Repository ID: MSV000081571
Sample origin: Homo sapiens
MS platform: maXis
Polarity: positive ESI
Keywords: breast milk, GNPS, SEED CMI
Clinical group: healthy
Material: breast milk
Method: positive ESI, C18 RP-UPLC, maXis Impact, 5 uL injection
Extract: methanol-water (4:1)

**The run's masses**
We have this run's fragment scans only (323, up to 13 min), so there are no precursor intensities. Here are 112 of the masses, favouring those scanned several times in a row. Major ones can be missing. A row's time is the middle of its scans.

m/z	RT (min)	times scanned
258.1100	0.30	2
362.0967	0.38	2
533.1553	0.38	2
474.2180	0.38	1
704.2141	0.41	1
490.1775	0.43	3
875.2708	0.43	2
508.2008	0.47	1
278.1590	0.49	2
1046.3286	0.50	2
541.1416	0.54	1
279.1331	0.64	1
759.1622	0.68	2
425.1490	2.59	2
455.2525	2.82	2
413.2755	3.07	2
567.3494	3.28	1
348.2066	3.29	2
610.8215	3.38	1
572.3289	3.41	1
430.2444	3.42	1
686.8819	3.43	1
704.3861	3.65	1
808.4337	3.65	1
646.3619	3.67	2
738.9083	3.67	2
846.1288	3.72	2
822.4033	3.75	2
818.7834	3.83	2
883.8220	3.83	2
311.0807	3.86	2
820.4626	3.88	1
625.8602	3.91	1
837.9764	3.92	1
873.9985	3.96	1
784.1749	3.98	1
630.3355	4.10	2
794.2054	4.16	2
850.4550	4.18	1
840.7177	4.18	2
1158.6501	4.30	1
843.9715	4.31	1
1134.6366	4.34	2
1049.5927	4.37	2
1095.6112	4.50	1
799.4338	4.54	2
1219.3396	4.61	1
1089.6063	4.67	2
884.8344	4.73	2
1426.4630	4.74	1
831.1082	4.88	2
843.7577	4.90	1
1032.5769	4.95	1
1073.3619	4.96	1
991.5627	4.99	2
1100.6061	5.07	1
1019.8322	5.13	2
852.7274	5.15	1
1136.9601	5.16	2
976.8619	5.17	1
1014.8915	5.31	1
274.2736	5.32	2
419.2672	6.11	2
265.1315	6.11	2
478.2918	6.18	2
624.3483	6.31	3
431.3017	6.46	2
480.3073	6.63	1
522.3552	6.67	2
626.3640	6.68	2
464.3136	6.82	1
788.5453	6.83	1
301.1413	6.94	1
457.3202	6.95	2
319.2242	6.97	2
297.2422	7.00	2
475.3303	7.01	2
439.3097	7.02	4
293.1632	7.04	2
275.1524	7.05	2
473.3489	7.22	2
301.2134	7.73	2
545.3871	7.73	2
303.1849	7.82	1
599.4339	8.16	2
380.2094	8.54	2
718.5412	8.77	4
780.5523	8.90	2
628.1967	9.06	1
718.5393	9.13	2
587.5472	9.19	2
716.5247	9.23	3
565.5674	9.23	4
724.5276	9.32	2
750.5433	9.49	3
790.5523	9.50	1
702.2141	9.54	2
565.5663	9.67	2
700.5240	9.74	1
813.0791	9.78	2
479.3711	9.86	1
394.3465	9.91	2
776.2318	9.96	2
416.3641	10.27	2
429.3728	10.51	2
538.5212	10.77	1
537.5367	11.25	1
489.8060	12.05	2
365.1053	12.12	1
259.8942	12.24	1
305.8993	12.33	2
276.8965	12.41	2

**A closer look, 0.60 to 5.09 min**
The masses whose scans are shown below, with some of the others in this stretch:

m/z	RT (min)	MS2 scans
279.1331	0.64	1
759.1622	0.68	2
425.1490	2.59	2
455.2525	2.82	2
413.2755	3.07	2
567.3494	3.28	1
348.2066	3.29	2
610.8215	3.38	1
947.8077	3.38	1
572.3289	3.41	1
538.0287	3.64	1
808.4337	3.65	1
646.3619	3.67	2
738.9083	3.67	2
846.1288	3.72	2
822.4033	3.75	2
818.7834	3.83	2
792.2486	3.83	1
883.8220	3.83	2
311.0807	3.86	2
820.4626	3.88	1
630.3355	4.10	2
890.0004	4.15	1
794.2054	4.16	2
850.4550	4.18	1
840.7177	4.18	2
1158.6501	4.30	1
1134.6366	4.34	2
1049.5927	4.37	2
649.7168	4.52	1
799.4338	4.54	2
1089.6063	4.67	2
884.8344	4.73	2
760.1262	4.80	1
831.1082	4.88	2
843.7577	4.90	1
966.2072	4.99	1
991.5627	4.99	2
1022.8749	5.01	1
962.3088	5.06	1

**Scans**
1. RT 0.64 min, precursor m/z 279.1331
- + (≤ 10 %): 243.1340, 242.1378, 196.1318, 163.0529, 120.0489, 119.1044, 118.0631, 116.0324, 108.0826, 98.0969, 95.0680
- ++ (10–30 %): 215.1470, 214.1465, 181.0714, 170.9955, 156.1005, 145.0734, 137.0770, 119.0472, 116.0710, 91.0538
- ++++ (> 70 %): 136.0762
Ion C14H19N2O4+, likely [M+H]+ of C14H18N2O4; structure open. (p = 0.81).
Peak assignments: 91.0538 C7H7+; 98.0969 C6H12N+; 116.0710 C5H10NO2+; 136.0762 C8H10NO+

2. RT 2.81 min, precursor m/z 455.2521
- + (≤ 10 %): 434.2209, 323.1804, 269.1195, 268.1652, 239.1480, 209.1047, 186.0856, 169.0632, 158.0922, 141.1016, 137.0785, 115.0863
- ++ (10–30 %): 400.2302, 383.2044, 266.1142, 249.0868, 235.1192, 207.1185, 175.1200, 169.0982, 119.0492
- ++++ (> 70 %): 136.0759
Tentative composition C21H35N4O7+. A better scan would help confirm this. (p = 0.62).
Candidates for C21H34N4O7 [M+H]+, with the chance of each: 0.07 CC(C)CC(NC(=O)C1CCCN1C(=O)C(N)CCC(=O)O)C(=O)N1CCCC1C(=O)O (in silico); 0.04 CCC(C)C(NC(=O)C1CCCN1C(=O)C(N)CCC(=O)O)C(=O)N1CCCC1C(=O)O (in silico); 0.89 not listed
Peak assignments: 115.0863 C5H11N2O+; 119.0492 C8H7O+; 136.0759 C8H10NO+; 141.1016 C7H13N2O+; 158.0922 C6H12N3O2+; 235.1192 C11H15N4O2+; 239.1480 C10H23O6+; 249.0868 C12H13N2O4+; 266.1142 C12H16N3O4+; 268.1652 C13H22N3O3+; 323.1804 C13H27N2O7+; 400.2302 C18H32N4O6+•

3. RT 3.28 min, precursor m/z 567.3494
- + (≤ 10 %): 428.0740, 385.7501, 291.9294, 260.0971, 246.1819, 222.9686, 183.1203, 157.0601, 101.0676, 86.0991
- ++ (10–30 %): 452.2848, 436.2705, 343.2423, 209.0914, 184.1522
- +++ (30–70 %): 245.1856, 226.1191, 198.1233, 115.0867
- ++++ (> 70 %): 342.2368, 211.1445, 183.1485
Tentative composition C27H47N6O7+. (p = 0.54).
Candidates for C27H46N6O7 [M+H]+, with the chance of each: 0.05 CCC(C)C(NC(=O)C1CCCN1)C(=O)NC(CCC(N)=O)C(=O)NC(C(=O)N1CCCC1C(=O)O)C(C)CC (in silico); 0.03 CCC(C)C(NC(=O)C1CCCN1C(=O)C(N)CCC(N)=O)C(=O)N1CCCC1C(=O)NC(CC(C)C)C(=O)O; 0.03 CCC(C)C(NC(=O)C1CCCN1C(=O)C(N)CCC(N)=O)C(=O)NC(C(=O)N1CCCC1C(=O)O)C(C)CC (in silico); 0.89 not listed
Peak assignments: 115.0867 C5H11N2O+; 157.0601 C6H9N2O3+; 183.1485 C10H19N2O+; 198.1233 C9H16N3O2+; 209.0914 C10H13N2O3+; 211.1445 C11H19N2O2+; 226.1191 C10H16N3O3+; 245.1856 C12H25N2O3+; 246.1819 C11H24N3O3+; 342.2368 C15H30N6O3+•; 452.2848 C22H38N5O5+

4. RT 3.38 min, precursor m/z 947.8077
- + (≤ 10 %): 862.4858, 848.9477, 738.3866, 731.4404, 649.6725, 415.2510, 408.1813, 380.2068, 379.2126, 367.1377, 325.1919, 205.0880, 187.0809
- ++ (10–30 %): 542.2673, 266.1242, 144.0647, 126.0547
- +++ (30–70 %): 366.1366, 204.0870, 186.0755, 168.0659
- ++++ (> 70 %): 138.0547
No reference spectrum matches. No confident formula. Low-mass fragments fit 168.0659 C8H10NO3+, 144.0647 C6H10NO3+.

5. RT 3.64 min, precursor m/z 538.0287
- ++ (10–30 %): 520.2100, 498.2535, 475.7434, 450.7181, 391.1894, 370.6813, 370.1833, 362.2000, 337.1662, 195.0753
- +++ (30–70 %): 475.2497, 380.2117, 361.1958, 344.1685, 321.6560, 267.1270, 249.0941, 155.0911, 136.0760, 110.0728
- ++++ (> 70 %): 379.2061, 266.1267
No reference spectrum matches. No confident formula. Low-mass fragments fit 136.0760 C8H10NO+.

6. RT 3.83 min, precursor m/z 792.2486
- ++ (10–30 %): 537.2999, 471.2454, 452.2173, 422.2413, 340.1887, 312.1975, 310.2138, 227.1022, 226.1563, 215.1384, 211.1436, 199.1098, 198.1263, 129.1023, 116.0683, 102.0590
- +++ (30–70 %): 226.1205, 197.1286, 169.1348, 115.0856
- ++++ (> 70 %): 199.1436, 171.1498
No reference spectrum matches. No confident formula. Low-mass fragments fit 171.1498 C9H19N2O+, 129.1023 C6H13N2O+.

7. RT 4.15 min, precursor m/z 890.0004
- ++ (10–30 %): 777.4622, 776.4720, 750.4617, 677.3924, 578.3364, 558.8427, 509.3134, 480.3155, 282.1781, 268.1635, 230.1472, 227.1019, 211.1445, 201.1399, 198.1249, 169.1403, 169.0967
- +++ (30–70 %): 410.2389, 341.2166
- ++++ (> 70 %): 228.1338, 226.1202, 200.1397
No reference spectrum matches. No confident formula.

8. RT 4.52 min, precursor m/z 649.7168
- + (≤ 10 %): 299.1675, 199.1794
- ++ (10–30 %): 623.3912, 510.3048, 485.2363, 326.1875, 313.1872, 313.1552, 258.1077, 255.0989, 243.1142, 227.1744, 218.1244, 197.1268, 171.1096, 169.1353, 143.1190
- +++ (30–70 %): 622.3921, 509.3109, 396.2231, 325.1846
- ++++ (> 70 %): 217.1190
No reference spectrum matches. No confident formula.

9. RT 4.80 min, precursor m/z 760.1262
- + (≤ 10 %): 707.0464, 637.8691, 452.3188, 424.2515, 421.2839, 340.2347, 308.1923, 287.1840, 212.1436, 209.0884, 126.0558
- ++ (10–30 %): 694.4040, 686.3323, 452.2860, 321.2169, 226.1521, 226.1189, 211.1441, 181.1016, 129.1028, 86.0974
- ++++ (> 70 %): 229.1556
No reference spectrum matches. No confident formula. Low-mass fragments fit 129.1028 C6H13N2O+, 126.0558 C6H8NO2+.

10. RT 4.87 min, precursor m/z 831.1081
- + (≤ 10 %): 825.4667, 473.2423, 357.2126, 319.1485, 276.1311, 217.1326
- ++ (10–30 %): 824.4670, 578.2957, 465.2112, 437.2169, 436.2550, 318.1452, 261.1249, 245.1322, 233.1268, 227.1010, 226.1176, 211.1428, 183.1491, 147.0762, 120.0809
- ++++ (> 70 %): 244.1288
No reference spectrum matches. No confident formula. Low-mass fragments fit 147.0762 C5H11N2O3+, 120.0809 C8H10N+.

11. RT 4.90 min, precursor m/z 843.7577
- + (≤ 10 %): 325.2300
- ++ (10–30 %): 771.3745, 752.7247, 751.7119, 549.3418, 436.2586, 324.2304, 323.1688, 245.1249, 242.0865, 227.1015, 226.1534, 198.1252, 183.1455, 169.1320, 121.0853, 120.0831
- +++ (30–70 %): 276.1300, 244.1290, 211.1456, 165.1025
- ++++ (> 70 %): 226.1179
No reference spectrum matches. No confident formula. Low-mass fragments fit 165.1025 C9H13N2O+.

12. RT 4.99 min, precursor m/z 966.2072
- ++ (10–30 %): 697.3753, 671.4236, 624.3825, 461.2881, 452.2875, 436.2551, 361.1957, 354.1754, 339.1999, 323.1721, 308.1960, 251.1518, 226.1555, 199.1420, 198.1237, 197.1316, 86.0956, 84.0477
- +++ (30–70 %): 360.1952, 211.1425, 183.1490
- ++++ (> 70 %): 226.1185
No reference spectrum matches. No confident formula. Low-mass fragments fit 86.0956 C5H12N+.

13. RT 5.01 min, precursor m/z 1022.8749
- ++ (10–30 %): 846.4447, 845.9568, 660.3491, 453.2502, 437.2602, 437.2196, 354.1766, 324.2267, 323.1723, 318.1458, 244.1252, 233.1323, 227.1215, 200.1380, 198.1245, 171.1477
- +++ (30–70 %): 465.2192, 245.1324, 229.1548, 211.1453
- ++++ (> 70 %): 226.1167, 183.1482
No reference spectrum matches. No confident formula.

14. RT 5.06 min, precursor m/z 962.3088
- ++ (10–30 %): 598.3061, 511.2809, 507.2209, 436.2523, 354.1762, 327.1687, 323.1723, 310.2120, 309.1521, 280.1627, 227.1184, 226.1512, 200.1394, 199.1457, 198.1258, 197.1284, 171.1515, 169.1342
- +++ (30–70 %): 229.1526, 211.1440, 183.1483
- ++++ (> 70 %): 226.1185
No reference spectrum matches. No confident formula. Low-mass fragments fit 169.1342 C9H17N2O+.

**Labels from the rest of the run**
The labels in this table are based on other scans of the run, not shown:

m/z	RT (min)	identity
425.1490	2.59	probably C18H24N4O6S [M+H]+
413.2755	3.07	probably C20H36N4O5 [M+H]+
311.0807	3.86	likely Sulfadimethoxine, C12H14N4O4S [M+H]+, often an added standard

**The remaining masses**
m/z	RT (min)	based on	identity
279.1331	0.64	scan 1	probably C14H18N2O4 [M+H]+
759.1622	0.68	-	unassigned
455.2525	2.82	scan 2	tentatively C21H35N4O7+
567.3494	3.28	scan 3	tentatively C27H47N6O7+
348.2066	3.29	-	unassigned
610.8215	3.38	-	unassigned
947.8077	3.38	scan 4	unassigned
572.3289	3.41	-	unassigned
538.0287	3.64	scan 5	unassigned
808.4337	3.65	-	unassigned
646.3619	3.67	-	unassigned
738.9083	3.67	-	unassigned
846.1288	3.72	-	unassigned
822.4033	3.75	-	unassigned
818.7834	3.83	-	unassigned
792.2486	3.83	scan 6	unassigned
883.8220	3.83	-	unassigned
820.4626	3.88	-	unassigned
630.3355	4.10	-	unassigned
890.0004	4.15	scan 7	unassigned
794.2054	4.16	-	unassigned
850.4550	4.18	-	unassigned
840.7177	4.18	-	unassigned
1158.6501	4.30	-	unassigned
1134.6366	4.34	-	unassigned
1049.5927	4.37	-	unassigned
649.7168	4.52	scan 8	unassigned
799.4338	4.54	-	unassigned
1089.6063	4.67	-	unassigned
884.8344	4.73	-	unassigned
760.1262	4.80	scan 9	unassigned
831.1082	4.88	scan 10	unassigned
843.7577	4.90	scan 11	unassigned
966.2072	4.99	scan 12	unassigned
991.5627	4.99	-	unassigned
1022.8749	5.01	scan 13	unassigned
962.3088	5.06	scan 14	unassigned